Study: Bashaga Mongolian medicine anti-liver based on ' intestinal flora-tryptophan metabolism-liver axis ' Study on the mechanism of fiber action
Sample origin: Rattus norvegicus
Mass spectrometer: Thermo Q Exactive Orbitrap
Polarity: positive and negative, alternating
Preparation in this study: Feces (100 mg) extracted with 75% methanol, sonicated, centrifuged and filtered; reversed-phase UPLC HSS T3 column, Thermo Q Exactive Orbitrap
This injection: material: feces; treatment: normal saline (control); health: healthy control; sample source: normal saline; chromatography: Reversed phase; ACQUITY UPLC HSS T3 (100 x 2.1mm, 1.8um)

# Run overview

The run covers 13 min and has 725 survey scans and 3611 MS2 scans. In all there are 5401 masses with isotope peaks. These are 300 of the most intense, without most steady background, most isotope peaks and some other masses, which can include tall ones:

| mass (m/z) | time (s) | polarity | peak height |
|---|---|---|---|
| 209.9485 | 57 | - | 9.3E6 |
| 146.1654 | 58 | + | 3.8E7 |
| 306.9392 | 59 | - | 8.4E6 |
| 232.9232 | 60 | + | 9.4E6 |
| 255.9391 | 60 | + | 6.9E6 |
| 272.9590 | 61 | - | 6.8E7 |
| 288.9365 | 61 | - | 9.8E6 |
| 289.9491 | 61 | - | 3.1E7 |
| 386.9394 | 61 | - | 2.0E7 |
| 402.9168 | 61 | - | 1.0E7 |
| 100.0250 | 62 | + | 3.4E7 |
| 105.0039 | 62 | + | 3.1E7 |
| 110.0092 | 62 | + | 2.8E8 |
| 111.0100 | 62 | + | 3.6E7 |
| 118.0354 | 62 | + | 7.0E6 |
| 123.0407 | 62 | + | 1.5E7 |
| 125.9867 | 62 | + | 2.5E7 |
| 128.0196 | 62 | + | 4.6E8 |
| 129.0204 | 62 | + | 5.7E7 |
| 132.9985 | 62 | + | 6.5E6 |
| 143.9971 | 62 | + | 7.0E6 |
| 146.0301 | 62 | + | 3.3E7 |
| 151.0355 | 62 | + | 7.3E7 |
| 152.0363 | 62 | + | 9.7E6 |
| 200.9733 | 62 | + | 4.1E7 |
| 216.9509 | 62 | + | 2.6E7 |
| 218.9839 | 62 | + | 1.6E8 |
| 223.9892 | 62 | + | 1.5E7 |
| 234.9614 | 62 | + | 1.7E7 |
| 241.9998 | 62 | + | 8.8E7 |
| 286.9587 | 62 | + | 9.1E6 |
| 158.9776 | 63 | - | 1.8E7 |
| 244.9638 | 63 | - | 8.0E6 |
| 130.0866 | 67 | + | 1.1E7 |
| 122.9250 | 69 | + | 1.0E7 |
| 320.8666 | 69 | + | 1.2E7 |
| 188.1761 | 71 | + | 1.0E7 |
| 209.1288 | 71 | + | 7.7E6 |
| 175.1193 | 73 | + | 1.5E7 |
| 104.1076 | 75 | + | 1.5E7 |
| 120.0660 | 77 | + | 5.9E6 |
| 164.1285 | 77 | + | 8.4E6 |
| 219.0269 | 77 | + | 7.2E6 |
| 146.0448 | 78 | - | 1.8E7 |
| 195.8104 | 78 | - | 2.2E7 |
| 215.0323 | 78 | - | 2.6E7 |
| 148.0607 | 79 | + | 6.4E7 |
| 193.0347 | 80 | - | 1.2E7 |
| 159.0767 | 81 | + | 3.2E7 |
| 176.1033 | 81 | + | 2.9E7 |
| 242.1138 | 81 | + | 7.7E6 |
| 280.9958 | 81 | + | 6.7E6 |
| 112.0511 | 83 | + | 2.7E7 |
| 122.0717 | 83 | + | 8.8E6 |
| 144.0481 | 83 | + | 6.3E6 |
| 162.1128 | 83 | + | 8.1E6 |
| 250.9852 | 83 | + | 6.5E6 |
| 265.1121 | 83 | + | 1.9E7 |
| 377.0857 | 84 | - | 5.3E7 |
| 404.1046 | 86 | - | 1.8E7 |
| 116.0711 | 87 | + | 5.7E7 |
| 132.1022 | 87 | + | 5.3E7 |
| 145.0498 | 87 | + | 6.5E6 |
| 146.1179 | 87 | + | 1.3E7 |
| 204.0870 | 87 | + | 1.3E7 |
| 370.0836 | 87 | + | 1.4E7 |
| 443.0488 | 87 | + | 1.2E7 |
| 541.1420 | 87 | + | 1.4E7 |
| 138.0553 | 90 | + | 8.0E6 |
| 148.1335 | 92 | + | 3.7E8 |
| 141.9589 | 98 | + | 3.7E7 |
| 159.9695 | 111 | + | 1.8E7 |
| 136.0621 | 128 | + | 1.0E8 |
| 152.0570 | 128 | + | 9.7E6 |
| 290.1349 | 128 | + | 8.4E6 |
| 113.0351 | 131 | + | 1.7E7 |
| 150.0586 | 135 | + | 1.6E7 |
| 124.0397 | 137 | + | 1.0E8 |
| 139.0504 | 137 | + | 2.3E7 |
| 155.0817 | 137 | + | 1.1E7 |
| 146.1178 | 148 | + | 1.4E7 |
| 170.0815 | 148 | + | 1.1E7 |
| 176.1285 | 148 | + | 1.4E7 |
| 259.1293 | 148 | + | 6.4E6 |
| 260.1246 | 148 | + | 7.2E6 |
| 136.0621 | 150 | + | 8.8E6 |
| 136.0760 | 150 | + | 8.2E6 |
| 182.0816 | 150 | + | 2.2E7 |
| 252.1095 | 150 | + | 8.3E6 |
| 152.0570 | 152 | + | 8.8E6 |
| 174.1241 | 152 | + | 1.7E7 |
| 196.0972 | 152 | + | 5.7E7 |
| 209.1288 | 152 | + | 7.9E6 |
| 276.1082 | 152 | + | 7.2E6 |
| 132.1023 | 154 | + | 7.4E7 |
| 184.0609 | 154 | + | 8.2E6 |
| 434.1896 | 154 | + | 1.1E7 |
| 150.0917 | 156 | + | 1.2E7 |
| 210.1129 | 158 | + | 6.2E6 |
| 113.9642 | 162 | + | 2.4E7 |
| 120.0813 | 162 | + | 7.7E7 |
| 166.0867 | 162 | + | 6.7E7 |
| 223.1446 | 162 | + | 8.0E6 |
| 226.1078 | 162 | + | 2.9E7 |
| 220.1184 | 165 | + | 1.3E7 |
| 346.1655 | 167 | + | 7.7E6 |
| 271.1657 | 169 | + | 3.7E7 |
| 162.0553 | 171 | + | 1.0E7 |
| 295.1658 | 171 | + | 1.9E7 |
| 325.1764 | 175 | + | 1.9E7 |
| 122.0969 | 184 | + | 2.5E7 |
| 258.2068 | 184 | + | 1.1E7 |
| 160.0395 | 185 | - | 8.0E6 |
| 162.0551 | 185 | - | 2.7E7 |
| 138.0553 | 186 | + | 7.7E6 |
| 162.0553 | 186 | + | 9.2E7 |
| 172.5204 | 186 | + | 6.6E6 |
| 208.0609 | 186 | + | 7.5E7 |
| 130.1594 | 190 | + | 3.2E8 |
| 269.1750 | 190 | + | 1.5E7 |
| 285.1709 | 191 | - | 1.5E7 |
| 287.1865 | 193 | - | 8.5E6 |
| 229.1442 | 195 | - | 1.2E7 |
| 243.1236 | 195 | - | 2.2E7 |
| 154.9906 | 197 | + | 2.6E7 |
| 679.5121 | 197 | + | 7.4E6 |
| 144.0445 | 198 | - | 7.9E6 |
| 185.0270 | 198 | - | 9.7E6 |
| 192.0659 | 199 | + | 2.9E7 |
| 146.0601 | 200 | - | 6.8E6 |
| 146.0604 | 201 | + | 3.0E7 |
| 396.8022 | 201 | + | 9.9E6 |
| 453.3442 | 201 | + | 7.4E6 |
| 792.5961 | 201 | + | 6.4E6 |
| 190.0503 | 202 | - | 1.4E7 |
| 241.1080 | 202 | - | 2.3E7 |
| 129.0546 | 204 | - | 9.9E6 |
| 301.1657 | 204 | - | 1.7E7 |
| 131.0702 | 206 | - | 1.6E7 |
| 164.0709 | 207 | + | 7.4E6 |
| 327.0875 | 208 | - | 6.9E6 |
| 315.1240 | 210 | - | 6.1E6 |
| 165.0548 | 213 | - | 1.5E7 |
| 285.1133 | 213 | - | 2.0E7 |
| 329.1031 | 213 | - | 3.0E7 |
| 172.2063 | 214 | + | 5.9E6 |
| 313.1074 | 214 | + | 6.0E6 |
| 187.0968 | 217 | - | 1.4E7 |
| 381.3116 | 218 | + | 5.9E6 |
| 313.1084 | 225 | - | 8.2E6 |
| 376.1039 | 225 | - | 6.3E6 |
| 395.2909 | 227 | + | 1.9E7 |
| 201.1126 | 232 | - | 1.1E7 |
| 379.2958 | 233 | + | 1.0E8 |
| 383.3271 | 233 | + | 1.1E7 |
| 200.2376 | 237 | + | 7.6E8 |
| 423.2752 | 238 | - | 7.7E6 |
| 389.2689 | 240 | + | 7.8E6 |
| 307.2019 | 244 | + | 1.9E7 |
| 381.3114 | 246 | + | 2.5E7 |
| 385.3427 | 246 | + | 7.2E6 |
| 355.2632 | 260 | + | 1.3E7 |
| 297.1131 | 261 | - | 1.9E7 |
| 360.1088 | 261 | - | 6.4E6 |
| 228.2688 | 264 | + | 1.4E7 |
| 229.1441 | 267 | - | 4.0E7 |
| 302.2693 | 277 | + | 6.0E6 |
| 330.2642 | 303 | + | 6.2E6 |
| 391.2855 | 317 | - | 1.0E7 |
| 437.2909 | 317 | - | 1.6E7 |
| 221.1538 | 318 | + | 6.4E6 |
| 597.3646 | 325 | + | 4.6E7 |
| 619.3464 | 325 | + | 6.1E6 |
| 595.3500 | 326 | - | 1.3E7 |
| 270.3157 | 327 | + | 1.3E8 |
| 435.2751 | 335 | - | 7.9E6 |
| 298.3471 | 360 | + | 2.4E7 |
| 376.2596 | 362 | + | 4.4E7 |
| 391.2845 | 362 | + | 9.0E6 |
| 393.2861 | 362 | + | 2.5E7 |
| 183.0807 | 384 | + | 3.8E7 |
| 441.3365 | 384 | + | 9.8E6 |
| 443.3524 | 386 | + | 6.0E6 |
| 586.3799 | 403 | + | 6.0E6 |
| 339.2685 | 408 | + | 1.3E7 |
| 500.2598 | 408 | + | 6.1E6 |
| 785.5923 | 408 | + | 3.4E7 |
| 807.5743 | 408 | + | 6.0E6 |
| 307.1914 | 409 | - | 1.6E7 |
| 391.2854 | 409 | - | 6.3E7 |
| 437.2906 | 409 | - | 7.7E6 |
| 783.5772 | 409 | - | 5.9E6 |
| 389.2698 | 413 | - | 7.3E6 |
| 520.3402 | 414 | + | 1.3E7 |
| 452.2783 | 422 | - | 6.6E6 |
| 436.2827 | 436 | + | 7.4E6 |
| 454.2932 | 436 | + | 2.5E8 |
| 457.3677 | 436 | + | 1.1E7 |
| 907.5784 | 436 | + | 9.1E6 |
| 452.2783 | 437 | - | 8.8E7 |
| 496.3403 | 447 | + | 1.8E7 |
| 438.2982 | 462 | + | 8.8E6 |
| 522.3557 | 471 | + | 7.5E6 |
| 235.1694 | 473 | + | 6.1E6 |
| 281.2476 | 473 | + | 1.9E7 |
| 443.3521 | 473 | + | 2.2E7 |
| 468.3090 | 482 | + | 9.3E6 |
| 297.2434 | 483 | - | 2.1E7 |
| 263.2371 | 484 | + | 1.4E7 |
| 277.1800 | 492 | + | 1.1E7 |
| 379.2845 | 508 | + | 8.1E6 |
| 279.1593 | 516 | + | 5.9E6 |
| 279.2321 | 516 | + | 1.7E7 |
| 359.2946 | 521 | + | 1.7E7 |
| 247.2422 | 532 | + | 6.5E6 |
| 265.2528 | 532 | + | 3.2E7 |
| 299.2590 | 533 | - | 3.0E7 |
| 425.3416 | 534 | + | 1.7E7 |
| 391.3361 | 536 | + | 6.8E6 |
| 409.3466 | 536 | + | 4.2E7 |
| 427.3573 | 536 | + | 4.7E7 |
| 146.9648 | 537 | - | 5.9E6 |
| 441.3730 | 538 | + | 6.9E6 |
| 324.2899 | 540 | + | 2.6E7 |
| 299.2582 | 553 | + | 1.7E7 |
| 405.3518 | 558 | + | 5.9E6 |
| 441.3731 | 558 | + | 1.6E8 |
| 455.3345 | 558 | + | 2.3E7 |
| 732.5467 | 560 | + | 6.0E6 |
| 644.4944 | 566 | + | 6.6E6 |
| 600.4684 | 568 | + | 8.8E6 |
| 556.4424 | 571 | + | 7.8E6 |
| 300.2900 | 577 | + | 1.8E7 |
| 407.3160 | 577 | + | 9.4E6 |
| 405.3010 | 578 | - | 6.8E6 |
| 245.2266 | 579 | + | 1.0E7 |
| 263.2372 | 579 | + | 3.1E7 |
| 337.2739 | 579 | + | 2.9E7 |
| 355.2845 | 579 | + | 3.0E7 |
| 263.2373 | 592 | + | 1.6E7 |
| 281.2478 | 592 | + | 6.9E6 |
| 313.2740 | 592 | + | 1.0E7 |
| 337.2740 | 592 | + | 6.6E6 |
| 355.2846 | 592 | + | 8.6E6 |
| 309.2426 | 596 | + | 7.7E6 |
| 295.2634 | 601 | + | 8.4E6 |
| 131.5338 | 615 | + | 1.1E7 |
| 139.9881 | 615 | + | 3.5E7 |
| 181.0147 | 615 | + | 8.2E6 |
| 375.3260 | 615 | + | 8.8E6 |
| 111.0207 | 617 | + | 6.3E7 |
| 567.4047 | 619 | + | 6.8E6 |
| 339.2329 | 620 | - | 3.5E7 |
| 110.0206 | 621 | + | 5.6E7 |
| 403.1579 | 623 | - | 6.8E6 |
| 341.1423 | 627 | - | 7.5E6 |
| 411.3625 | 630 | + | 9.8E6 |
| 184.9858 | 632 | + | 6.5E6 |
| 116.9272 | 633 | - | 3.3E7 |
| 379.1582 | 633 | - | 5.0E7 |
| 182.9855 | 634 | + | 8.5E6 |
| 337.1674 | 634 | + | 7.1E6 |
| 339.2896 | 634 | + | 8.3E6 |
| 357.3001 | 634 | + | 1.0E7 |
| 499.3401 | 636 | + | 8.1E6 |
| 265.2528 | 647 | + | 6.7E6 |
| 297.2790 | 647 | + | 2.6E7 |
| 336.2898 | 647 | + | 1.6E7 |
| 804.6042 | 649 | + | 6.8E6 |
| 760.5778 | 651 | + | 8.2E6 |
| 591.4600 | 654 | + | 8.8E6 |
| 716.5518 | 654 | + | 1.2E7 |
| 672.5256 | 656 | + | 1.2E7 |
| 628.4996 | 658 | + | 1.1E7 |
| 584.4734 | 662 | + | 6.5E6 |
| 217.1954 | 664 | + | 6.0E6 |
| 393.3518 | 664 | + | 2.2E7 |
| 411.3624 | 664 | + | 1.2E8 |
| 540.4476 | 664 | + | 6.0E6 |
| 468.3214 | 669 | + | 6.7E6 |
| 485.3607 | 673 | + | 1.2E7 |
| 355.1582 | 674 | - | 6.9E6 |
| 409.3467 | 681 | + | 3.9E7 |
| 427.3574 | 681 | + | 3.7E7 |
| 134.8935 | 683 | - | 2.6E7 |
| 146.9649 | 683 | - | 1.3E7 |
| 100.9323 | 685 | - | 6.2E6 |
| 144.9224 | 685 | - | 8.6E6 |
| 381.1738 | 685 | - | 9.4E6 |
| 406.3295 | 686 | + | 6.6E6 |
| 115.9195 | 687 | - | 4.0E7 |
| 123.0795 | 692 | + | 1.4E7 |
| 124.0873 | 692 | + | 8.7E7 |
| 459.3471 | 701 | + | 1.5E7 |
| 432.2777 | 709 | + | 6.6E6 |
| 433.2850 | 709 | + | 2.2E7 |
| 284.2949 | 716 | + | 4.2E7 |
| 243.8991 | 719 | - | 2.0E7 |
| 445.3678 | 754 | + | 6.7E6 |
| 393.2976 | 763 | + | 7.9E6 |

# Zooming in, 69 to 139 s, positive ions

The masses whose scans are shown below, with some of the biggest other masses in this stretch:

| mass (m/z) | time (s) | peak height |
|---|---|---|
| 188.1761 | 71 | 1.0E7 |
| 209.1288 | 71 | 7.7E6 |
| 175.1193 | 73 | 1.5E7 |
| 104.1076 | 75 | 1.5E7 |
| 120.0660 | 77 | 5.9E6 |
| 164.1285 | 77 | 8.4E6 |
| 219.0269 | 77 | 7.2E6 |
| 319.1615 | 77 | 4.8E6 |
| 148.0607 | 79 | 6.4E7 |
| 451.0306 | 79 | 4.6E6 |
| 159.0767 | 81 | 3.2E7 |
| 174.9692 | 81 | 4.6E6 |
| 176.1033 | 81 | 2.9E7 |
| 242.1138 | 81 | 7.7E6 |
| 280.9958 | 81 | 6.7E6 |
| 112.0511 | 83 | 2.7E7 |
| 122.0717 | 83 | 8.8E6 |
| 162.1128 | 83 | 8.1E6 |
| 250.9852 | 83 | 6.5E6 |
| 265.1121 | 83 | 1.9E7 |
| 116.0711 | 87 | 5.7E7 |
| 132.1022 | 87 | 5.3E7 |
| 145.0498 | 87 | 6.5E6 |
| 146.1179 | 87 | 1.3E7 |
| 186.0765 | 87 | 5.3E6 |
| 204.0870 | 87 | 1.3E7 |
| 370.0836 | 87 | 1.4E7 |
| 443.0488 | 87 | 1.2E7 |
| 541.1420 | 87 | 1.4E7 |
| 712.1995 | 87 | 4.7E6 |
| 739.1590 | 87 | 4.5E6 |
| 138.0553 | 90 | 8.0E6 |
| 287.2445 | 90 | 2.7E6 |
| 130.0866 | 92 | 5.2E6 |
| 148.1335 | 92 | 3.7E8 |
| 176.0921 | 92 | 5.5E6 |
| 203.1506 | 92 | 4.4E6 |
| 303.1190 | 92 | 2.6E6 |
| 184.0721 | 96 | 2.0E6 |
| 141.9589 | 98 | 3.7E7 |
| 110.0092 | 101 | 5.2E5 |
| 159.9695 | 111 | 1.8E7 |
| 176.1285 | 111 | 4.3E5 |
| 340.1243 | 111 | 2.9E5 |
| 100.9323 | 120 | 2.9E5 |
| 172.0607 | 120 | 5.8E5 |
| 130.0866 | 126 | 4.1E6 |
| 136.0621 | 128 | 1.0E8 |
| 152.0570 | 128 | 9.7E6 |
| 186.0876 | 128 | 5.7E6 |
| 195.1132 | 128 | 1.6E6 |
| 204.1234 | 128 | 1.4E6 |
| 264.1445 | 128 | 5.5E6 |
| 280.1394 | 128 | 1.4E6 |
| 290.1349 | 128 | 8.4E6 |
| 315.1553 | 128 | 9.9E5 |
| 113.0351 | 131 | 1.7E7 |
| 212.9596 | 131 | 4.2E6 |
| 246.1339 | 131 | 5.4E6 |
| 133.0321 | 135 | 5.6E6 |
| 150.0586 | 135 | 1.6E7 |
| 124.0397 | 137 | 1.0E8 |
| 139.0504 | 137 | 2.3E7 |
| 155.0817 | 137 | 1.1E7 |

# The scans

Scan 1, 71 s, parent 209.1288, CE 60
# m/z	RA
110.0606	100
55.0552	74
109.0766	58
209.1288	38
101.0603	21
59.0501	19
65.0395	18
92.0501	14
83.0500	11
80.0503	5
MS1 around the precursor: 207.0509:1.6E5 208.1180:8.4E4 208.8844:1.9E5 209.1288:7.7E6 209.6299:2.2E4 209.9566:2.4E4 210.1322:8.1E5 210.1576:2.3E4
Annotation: Tentative composition C11H17N2O2+.
Peak assignments: 55.0552: C4H7+ | 59.0501: C3H7O+ | 65.0395: C5H5+ | 80.0503: C5H6N+ | 83.0500: C5H7O+ | 92.0501: C6H6N+ | 101.0603: C5H9O2+ | 109.0766: C6H9N2+ | 110.0606: C6H8NO+ loss of C5H9NO | 209.1288: C11H17N2O2+ precursor

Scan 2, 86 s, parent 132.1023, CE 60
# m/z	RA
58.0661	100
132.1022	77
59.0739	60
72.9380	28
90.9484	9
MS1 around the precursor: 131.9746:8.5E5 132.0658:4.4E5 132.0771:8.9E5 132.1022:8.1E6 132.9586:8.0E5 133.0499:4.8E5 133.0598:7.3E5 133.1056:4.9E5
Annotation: Composition C6H14NO2+; not identified further.
Peak assignments: 58.0661: C3H8N+ loss of C3H6O2 | 132.1022: C6H14NO2+ precursor
Candidates, with the chance of each: Alanine betaine, CC(C(=O)[O-])[N+](C)(C)C as [M+H]+: 19% | Beta-alanine betaine, C[N+](C)(C)CCC(=O)[O-] as [M+H]+: 5% | (3-hydroxy-2-oxopropyl)-trimethylazanium, C[N+](C)(C)CC(=O)CO as [M]+: 5% | (1-hydroxy-2-oxopropyl)-trimethylazanium, CC(=O)C(O)[N+](C)(C)C as [M]+: 4% | something else: 67%

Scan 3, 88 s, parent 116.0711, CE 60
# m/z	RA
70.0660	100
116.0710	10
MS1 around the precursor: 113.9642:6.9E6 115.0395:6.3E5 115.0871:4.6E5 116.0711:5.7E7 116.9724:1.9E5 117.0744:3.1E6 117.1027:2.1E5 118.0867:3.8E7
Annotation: Likely Proline, O=C(O)C1CCCN1 or a close isomer (C5H9NO2, [M+H]+). Likely class: Carboxylic acids and derivatives.
Peak assignments: 70.0660: C4H8N+ loss of CH2O2 | 116.0710: C5H10NO2+ precursor
Candidates for C5H9NO2 [M+H]+, with the chance of each: Proline, O=C(O)C1CCCN1: 46% | something else: 54%

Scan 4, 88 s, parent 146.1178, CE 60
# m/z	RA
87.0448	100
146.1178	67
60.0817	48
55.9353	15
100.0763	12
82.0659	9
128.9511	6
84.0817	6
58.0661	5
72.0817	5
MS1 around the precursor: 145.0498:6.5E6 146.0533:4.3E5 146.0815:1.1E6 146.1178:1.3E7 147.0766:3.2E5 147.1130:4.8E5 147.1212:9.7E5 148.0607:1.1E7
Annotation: Composition C7H16NO2+; not identified further.
Peak assignments: 58.0661: C3H8N+ loss of C4H8O2 | 60.0817: C3H10N+ loss of C4H6O2 | 72.0817: C4H10N+ loss of C3H6O2 | 82.0659: C5H8N+ | 84.0817: C5H10N+ loss of C2H6O2 | 87.0448: C4H7O2+ loss of C3H9N | 100.0763: C5H10NO+ loss of C2H6O | 146.1178: C7H16NO2+ precursor
Candidates for C7H16NO2 [M]+, with the chance of each: Acetylcholine, CC(=O)OCC[N+](C)(C)C: 40% | Deoxycarnitine, C[N+](C)(C)CCCC(=O)O: 13% | something else: 47%

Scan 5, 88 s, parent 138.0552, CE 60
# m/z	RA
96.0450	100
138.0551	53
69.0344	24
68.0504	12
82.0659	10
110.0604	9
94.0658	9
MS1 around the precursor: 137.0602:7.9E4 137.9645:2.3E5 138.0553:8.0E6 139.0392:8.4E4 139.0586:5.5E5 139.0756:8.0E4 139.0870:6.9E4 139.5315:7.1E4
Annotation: Composition C7H8NO2+; not identified further.
Peak assignments: 68.0504: C4H6N+ loss of C3H2O2 | 69.0344: C4H5O+ loss of C3H3NO | 82.0659: C5H8N+ loss of C2O2 | 94.0658: C6H8N+ loss of CO2 | 96.0450: C5H6NO+ loss of C2H2O | 110.0604: C6H8NO+ loss of CO | 138.0551: C7H8NO2+ precursor

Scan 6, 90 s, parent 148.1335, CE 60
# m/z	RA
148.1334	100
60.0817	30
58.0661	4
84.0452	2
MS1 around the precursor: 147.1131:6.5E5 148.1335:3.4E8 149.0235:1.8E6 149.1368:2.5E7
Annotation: Composition C7H18NO2+; not identified further.
Peak assignments: 58.0661: C3H8N+ loss of C4H10O2 | 60.0817: C3H10N+ loss of C4H8O2 | 148.1334: C7H18NO2+ precursor

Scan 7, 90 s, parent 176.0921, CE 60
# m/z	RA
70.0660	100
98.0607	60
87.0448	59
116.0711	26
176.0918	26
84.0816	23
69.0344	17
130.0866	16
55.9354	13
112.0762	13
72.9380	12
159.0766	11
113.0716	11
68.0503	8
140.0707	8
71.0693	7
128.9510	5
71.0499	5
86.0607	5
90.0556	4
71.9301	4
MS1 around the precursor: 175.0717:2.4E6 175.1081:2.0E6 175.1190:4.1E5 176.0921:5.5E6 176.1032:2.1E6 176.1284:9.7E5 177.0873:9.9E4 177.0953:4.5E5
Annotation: Likely formula C7H13NO4 ([M+H]+, ion C7H14NO4+). Likely class: Carboxylic acids and derivatives.
Peak assignments: 68.0503: C4H6N+ | 69.0344: C4H5O+ | 70.0660: C4H8N+ | 71.0499: C4H7O+ | 84.0816: C5H10N+ loss of C2H4O4 | 86.0607: C4H8NO+ loss of C3H6O3 | 87.0448: C4H7O2+ loss of C3H7NO2 | 90.0556: C3H8NO2+ loss of C4H6O2 | 98.0607: C5H8NO+ loss of C2H6O3 | 112.0762: C6H10NO+ loss of CH2O2 + H2O | 116.0711: C5H10NO2+ loss of C2H4O2 | 130.0866: C6H12NO2+ loss of CH2O2 | 140.0707: C7H10NO2+ loss of 2 H2O | 176.0918: C7H14NO4+ precursor
Candidates for C7H13NO4 [M+H]+, with the chance of each: Spermidic acid, O=C(O)CCCNCCC(=O)O: 39% | something else: 61%

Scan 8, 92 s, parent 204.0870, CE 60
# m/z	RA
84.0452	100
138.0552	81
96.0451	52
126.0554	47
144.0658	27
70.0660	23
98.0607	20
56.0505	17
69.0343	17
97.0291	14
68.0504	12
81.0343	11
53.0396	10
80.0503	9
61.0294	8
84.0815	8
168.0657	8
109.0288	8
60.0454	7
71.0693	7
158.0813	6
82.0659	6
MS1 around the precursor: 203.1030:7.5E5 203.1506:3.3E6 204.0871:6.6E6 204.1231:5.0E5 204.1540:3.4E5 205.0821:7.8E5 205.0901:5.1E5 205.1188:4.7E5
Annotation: Neutral formula C8H15NO6 ([M+H-H2O]+); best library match N-acetylglucosamine, SMILES CC(=O)NC1C(O)OC(CO)C(O)C1O. The spectrum does not separate it from N-Acetyl-D-Mannosamine (CC(=O)NC(C=O)C(O)C(O)C(O)CO).
Peak assignments: 53.0396: C4H5+ | 56.0505: C3H6N+ | 60.0454: C2H6NO+ | 61.0294: C2H5O2+ | 68.0504: C4H6N+ | 69.0343: C4H5O+ | 70.0660: C4H8N+ | 80.0503: C5H6N+ | 81.0343: C5H5O+ | 82.0659: C5H8N+ | 84.0452: C4H6NO+ | 96.0451: C5H6NO+ | 97.0291: C5H5O2+ | 98.0607: C5H8NO+ | 109.0288: C6H5O2+ | 126.0554: C6H8NO2+ loss of C2H6O3 | 138.0552: C7H8NO2+ | 144.0658: C6H10NO3+ loss of C2H4O2 | 168.0657: C8H10NO3+ loss of 2 H2O

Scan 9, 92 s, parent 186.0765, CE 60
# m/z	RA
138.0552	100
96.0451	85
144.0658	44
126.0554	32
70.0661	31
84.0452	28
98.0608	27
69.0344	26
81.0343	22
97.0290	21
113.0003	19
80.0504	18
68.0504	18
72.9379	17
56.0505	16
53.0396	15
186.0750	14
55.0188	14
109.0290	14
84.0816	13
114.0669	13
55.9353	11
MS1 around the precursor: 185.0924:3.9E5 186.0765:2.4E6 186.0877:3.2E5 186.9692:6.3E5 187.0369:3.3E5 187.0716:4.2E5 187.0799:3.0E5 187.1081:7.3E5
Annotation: Appears at about the same time as scan 8, and together they fit one molecule, C8H15NO6, as [M+H-H2O]+ there and [M+H-2H2O]+ here. So this ion is probably C8H12NO4+.
Peak assignments: 53.0396: C4H5+ | 55.0188: C3H3O+ | 56.0505: C3H6N+ | 68.0504: C4H6N+ | 69.0344: C4H5O+ | 70.0661: C4H8N+ | 80.0504: C5H6N+ | 81.0343: C5H5O+ | 84.0452: C4H6NO+ | 84.0816: C5H10N+ | 96.0451: C5H6NO+ loss of C3H6O3 | 97.0290: C5H5O2+ loss of C3H7NO2 | 98.0608: C5H8NO+ loss of C3H4O3 | 109.0290: C6H5O2+ loss of C2H7NO2 | 126.0554: C6H8NO2+ loss of C2H4O2 | 138.0552: C7H8NO2+ loss of CH4O2 | 144.0658: C6H10NO3+ loss of C2H2O | 186.0750: C8H12NO4+ precursor

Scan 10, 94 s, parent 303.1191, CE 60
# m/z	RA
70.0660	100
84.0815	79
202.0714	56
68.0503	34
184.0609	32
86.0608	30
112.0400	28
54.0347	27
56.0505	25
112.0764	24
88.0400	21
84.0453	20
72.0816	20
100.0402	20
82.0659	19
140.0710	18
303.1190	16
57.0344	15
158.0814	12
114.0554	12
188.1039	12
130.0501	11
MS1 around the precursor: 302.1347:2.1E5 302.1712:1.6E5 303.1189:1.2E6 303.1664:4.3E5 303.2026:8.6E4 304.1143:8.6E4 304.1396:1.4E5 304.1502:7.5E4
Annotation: Composition C12H19N2O7+; not identified further.
Peak assignments: 54.0347: C3H4N+ | 56.0505: C3H6N+ | 57.0344: C3H5O+ | 68.0503: C4H6N+ | 70.0660: C4H8N+ | 72.0816: C4H10N+ | 82.0659: C5H8N+ | 84.0453: C4H6NO+ | 84.0815: C5H10N+ | 86.0608: C4H8NO+ | 88.0400: C3H6NO2+ | 100.0402: C4H6NO2+ | 112.0400: C5H6NO2+ | 112.0764: C6H10NO+ | 114.0554: C5H8NO2+ | 130.0501: C5H8NO3+ | 140.0710: C7H10NO2+ | 158.0814: C7H12NO3+ | 184.0609: C8H10NO4+ | 202.0714: C8H12NO5+ | 303.1190: C12H19N2O7+ precursor

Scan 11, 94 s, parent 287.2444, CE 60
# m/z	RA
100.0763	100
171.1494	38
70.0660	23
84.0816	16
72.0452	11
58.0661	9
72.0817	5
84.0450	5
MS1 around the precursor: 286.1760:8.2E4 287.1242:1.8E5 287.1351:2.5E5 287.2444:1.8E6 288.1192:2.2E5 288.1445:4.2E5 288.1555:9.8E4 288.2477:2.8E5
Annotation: [M+H]+ of C14H30N4O2; best candidate, uncertain: N1,N12-Diacetylspermine, CC(=O)NCCCNCCCCNCCCNC(C)=O.
Peak assignments: 58.0661: C3H8N+ | 70.0660: C4H8N+ | 72.0452: C3H6NO+ | 72.0817: C4H10N+ | 84.0450: C4H6NO+ | 84.0816: C5H10N+ | 100.0763: C5H10NO+ | 171.1494: C9H19N2O+
Candidates for C14H30N4O2 [M+H]+, with the chance of each: N1,N12-Diacetylspermine, CC(=O)NCCCNCCCCNCCCNC(C)=O: 57% | something else: 43%

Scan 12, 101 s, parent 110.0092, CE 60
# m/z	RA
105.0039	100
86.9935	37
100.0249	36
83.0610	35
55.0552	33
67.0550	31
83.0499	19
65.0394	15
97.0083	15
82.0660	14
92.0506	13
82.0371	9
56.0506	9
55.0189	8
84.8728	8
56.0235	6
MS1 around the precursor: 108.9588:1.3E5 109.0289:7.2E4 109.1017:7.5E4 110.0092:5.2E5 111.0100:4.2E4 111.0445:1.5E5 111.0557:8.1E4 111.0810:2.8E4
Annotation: Probably not a sample metabolite as such: magnesium adduct ion, MgC3H4NO2+. This scan alone may not settle the call.

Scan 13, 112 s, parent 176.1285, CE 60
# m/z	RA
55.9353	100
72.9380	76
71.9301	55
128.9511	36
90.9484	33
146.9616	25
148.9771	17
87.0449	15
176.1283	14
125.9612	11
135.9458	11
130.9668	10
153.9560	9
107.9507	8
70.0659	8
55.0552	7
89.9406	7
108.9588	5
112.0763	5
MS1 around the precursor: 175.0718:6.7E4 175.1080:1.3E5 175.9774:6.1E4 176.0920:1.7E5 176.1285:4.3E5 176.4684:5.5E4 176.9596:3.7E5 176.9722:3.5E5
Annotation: Tentative composition C8H18NO3+. The call may need more than this one scan. Some main peaks are unassigned, so the spectrum may be mixed.

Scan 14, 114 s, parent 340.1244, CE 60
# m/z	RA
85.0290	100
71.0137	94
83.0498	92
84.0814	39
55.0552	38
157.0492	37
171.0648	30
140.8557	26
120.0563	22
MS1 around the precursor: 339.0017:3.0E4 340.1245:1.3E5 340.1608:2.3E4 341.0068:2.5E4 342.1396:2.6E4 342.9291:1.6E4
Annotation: Small ions: 120.0563 C6H6N3+, 85.0290 C4H5O2+, 84.0814 C5H10N+, 83.0498 C5H7O+, 71.0137 C3H3O2+. No formula scored well. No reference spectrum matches.

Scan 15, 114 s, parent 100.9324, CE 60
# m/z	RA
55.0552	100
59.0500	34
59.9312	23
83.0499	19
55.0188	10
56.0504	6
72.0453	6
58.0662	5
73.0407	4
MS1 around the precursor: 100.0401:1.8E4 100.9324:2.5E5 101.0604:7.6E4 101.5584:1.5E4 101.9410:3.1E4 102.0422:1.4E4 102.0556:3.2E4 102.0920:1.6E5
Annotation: No formula scored well. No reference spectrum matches.

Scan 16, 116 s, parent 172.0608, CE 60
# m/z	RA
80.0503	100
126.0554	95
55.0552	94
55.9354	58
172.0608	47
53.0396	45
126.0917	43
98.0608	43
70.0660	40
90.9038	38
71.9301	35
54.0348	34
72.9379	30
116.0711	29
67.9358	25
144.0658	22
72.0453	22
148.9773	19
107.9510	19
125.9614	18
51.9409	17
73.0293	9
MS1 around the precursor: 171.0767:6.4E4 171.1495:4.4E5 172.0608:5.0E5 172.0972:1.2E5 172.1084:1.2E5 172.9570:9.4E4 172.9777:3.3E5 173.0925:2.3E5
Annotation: Tentative composition C7H10NO4+.
Peak assignments: 53.0396: C4H5+ | 54.0348: C3H4N+ | 55.0552: C4H7+ | 70.0660: C4H8N+ | 72.0453: C3H6NO+ | 73.0293: C3H5O2+ loss of C4H5NO2 | 80.0503: C5H6N+ loss of C2H4O4 | 98.0608: C5H8NO+ loss of C2H2O3 | 116.0711: C5H10NO2+ loss of C2O2 | 126.0554: C6H8NO2+ loss of CH2O2 | 144.0658: C6H10NO3+ loss of CO | 172.0608: C7H10NO4+ precursor
Candidates for C7H9NO4 [M+H]+, with the chance of each: 2,3,4,5-tetrahydrodipicolinic acid, O=C(O)C1=NC(C(=O)O)CCC1: 23% | 2-oxo-6-oxa-3-azabicyclo[3.2.1]octane-1-carboxylic acid, O=C(O)C12COC(CNC1=O)C2: 6% | 2-hydroxy-6-methylidene-5-oxopiperidine-2-carboxylic acid, C=C1NC(O)(C(=O)O)CCC1=O: 6% | something else: 65%

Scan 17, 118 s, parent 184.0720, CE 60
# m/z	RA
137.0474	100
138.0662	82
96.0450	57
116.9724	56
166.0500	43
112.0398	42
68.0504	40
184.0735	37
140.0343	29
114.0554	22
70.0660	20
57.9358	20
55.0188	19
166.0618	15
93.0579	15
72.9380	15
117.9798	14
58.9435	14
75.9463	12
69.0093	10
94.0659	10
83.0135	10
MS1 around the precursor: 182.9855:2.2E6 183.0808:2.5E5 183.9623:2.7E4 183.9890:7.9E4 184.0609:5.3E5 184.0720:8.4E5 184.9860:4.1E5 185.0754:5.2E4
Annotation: Likely formula C7H9N3O3 ([M+H]+, ion C7H10N3O3+).
Peak assignments: 55.0188: C3H3O+ | 68.0504: C4H6N+ | 69.0093: C2HN2O+ | 70.0660: C4H8N+ | 83.0135: C4H3O2+ | 93.0579: C6H7N+• | 94.0659: C6H8N+ loss of CH2N2O3 | 96.0450: C5H6NO+ loss of C2H4N2O2 | 112.0398: C5H6NO2+ loss of C2H4N2O | 114.0554: C5H8NO2+ loss of C2H2N2O | 138.0662: C6H8N3O+ loss of CH2O2 | 140.0343: C6H6NO3+ loss of CH4N2 | 166.0618: C7H8N3O2+ loss of H2O | 184.0735: C7H10N3O3+ precursor
Candidates for C7H9N3O3 [M+H]+, with the chance of each: Cc1nc(N)[nH]c(=O)c1CC(=O)O: 36% | something else: 64%

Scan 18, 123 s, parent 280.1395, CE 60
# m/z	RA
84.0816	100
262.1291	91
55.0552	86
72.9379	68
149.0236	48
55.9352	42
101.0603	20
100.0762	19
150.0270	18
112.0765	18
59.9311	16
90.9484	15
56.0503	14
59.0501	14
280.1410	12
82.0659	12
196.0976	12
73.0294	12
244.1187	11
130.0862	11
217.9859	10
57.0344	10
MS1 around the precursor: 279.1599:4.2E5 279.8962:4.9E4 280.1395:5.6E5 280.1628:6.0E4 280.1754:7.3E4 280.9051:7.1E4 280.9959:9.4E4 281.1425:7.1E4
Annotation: Likely formula C11H21NO7 ([M+H]+, ion C11H22NO7+).
Peak assignments: 55.0552: C4H7+ | 56.0503: C3H6N+ | 57.0344: C3H5O+ | 59.0501: C3H7O+ | 73.0294: C3H5O2+ | 82.0659: C5H8N+ | 84.0816: C5H10N+ | 100.0762: C5H10NO+ | 101.0603: C5H9O2+ | 112.0765: C6H10NO+ | 130.0862: C6H12NO2+ | 149.0236: C8H5O3+ | 196.0976: C10H14NO3+ | 244.1187: C11H18NO5+ loss of 2 H2O | 262.1291: C11H20NO6+ loss of H2O | 280.1410: C11H22NO7+ precursor
Candidates for C11H21NO7 [M+H]+, with the chance of each: O=C(O)CCCCNCC(=O)C(O)C(O)C(O)CO: 18% | O=C(O)CCCCNCC1(O)OC(CO)C(O)C1O (in silico): 11% | something else: 71%

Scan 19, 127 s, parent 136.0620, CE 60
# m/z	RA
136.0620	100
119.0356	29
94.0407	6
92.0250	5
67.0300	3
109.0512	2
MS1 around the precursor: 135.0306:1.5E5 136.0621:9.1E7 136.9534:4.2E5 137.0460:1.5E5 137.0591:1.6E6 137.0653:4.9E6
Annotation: C5H5N5, seen as [M+H]+. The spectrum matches Adenine, Nc1ncnc2[nH]cnc12 (MSI level 2). Compound class: Organoheterocyclic compounds > Imidazopyrimidines.
Peak assignments: 67.0300: C3H3N2+ loss of C2H3N3 | 92.0250: C4H2N3+ loss of CH4N2 | 94.0407: C4H4N3+ loss of CH2N2 | 109.0512: C4H5N4+ loss of HCN | 119.0356: C5H3N4+ loss of NH3 | 136.0620: C5H6N5+ precursor

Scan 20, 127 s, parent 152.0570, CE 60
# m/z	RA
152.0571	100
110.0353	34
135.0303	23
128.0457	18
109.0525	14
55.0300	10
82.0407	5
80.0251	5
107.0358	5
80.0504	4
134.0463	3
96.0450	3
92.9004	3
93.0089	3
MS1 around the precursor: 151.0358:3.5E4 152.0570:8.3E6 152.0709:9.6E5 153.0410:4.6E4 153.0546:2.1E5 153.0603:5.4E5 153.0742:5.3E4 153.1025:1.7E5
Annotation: Composition C5H6N5O+; not identified further. Likely class: Imidazopyrimidines.
Peak assignments: 55.0300: C2H3N2+ loss of C3H3N3O | 80.0251: C3H2N3+ loss of C2H4N2O | 82.0407: C3H4N3+ loss of C2H2N2O | 93.0089: C4HN2O+ loss of CH5N3 | 107.0358: C4H3N4+ loss of CH3NO | 110.0353: C4H4N3O+ loss of CH2N2 | 134.0463: C5H4N5+ loss of H2O | 135.0303: C5H3N4O+ loss of NH3 | 152.0571: C5H6N5O+ precursor

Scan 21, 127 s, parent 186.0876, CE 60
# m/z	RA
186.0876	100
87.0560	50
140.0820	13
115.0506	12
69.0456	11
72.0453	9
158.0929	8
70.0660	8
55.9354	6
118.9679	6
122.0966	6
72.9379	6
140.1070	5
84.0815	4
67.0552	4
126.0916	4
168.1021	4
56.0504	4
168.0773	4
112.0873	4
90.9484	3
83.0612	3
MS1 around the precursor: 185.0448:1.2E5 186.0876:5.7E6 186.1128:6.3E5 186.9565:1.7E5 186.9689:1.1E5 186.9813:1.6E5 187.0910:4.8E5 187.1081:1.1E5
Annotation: Composition C7H12N3O3+; not identified further.
Peak assignments: 56.0504: C3H6N+ | 67.0552: C5H7+ | 69.0456: C3H5N2+ | 70.0660: C4H8N+ | 72.0453: C3H6NO+ | 83.0612: C4H7N2+ | 84.0815: C5H10N+ | 87.0560: C3H7N2O+ loss of C4H5NO2 | 112.0873: C5H10N3+ loss of C2H2O3 | 115.0506: C4H7N2O2+ loss of C3H5NO | 140.0820: C6H10N3O+ loss of CH2O2 | 158.0929: C6H12N3O2+ loss of CO | 168.0773: C7H10N3O2+ loss of H2O | 186.0876: C7H12N3O3+ precursor

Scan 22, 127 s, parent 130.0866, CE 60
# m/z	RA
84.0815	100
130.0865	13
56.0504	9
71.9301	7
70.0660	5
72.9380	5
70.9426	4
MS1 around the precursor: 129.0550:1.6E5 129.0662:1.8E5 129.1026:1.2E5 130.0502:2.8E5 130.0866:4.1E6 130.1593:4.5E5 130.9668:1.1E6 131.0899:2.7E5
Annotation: Likely formula C6H11NO2 ([M+H]+, ion C6H12NO2+). Likely class: Carboxylic acids and derivatives.
Peak assignments: 56.0504: C3H6N+ loss of C3H6O2 | 70.0660: C4H8N+ loss of C2H4O2 | 84.0815: C5H10N+ loss of CH2O2 | 130.0865: C6H12NO2+ precursor
Candidates for C6H11NO2 [M+H]+, with the chance of each: Pipecolic acid, O=C(O)C1CCCCN1: 48% | N-Methyl-L-proline, CN1CCCC1C(=O)O: 4% | something else: 48%

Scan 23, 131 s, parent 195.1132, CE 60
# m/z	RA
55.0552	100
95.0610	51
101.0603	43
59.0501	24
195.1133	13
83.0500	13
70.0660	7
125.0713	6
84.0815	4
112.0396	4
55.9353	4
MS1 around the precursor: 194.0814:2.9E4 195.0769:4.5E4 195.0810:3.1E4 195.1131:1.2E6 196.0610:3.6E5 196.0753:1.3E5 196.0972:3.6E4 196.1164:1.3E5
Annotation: Composition C10H15N2O2+; not identified further.
Peak assignments: 55.0552: C4H7+ | 59.0501: C3H7O+ | 70.0660: C4H8N+ | 83.0500: C5H7O+ | 84.0815: C5H10N+ | 95.0610: C5H7N2+ | 101.0603: C5H9O2+ loss of C5H6N2 | 112.0396: C5H6NO2+ loss of C5H9N | 125.0713: C6H9N2O+ loss of C4H6O | 195.1133: C10H15N2O2+ precursor

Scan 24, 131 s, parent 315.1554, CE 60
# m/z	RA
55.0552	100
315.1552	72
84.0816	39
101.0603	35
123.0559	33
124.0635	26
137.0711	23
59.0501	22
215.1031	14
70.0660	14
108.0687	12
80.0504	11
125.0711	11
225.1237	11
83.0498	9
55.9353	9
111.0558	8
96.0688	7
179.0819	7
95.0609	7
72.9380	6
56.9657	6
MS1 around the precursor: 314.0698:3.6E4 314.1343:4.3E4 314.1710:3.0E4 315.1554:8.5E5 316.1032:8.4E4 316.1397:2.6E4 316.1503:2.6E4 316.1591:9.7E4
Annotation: Small ions: 123.0559 C6H7N2O+, 111.0558 C5H7N2O+, 101.0603 C5H9O2+, 95.0609 C5H7N2+, 84.0816 C5H10N+, 83.0498 C5H7O+, 80.0504 C5H6N+, 70.0660 C4H8N+, 59.0501 C3H7O+. No formula scored well. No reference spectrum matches.

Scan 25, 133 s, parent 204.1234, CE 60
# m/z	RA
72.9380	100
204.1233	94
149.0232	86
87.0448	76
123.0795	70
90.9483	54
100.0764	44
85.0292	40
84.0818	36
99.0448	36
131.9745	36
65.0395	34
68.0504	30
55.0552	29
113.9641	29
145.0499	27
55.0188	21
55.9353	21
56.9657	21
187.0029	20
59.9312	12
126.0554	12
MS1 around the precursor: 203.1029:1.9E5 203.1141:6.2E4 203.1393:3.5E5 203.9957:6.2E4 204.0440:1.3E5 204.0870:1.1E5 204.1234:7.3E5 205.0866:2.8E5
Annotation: Tentative composition C9H18NO4+. The call may need more than this one scan.

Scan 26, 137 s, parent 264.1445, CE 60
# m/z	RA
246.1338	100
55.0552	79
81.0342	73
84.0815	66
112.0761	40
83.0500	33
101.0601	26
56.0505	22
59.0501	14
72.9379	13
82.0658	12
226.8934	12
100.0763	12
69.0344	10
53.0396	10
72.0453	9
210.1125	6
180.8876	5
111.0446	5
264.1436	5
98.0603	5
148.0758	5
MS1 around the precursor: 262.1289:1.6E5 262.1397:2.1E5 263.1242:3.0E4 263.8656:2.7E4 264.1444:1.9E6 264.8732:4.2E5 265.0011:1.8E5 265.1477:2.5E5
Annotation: Likely formula C11H21NO6 ([M+H]+, ion C11H22NO6+).
Peak assignments: 53.0396: C4H5+ | 55.0552: C4H7+ | 56.0505: C3H6N+ | 59.0501: C3H7O+ | 69.0344: C4H5O+ | 72.0453: C3H6NO+ | 81.0342: C5H5O+ | 82.0658: C5H8N+ | 83.0500: C5H7O+ | 84.0815: C5H10N+ | 98.0603: C5H8NO+ | 100.0763: C5H10NO+ | 101.0601: C5H9O2+ | 111.0446: C6H7O2+ | 112.0761: C6H10NO+ | 148.0758: C9H10NO+ | 264.1436: C11H22NO6+ precursor

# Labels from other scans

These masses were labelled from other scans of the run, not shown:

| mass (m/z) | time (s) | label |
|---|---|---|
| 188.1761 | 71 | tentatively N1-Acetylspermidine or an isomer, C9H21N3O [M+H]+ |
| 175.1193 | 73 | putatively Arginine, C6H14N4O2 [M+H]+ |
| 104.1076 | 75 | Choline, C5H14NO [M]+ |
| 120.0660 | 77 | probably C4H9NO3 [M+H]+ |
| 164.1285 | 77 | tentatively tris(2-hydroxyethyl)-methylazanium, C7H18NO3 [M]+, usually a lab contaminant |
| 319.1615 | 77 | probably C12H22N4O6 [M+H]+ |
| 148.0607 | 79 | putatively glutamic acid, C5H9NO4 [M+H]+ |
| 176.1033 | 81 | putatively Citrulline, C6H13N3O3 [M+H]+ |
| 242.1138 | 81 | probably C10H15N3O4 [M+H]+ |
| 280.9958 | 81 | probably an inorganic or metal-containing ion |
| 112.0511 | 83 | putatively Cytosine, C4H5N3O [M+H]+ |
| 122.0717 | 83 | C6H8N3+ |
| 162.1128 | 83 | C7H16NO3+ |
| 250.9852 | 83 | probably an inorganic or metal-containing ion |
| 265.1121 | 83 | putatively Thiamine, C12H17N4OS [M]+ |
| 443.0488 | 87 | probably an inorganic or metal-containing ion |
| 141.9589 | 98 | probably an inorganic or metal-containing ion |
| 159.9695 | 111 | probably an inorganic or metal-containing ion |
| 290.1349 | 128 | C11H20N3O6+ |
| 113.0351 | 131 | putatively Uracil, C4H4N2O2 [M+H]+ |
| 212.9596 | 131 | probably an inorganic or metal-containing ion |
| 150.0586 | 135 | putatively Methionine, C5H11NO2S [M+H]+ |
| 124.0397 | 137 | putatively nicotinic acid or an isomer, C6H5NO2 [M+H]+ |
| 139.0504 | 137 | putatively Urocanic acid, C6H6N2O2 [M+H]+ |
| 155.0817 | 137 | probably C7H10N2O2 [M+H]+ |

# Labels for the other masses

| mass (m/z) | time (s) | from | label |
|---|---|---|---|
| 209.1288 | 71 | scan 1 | tentatively C11H17N2O2+ |
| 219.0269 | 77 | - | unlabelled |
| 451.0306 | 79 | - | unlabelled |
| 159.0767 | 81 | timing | probably [M+H-NH3]+ of the molecule that gives 176.1033 (putatively Citrulline) |
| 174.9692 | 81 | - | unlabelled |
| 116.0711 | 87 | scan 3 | likely Proline or an isomer, C5H9NO2 [M+H]+ |
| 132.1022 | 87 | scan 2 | C6H14NO2+ |
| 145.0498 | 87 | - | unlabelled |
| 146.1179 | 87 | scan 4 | C7H16NO2+ |
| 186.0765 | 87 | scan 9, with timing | probably [M+H-2H2O]+ of the molecule that gives 204.0870 (putatively N-acetylglucosamine or an isomer) |
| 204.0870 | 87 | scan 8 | putatively N-acetylglucosamine or an isomer, C8H15NO6 [M+H-H2O]+ |
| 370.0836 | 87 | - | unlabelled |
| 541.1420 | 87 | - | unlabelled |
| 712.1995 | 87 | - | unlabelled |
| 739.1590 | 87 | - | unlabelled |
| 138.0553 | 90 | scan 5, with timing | C7H8NO2+, probably an in-source fragment of the molecule that gives 204.0870 (putatively N-acetylglucosamine or an isomer) |
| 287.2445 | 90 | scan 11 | tentatively N1,N12-Diacetylspermine, C14H30N4O2 [M+H]+ |
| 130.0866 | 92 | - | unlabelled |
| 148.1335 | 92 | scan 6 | C7H18NO2+ |
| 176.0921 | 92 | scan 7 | probably C7H13NO4 [M+H]+ |
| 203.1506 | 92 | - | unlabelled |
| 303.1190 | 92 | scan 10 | C12H19N2O7+ |
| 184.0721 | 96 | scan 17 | probably C7H9N3O3 [M+H]+ |
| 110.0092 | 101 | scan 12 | probably a magnesium adduct ion |
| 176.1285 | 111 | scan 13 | tentatively C8H18NO3+ (the spectrum may be mixed) |
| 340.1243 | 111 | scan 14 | unlabelled |
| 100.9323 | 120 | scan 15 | unlabelled |
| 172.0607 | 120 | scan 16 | tentatively C7H10NO4+ |
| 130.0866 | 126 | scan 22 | probably C6H11NO2 [M+H]+ |
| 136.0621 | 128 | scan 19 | putatively Adenine, C5H5N5 [M+H]+ |
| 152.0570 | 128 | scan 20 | C5H6N5O+ |
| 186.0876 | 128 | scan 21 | C7H12N3O3+ |
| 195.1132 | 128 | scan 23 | C10H15N2O2+ |
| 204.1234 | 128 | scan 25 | tentatively C9H18NO4+ |
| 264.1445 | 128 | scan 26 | probably C11H21NO6 [M+H]+ |
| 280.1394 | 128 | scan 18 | probably C11H21NO7 [M+H]+ |
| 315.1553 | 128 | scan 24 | unlabelled |
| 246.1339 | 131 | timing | probably [M+H-H2O]+ of the molecule that gives 264.1445 (C11H21NO6) |
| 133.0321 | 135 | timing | probably [M+H-NH3]+ of the molecule that gives 150.0586 (putatively Methionine) |

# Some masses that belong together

- At 81 s, 2 masses probably come from one molecule, putatively Citrulline (C6H13N3O3): 176.1033 [M+H]+ and 159.0767 [M+H-NH3]+.
- At 87 s, 3 masses probably come from one molecule, putatively N-acetylglucosamine or an isomer (C8H15NO6): 204.0870 [M+H-H2O]+, 186.0765 [M+H-2H2O]+ and 138.0553 fragment.
- At 128 s, 2 masses probably come from one molecule, C11H21NO6: 264.1445 [M+H]+ and 246.1339 [M+H-H2O]+.
- At 135 s, 2 masses probably come from one molecule, putatively Methionine (C5H11NO2S): 150.0586 [M+H]+ and 133.0321 [M+H-NH3]+.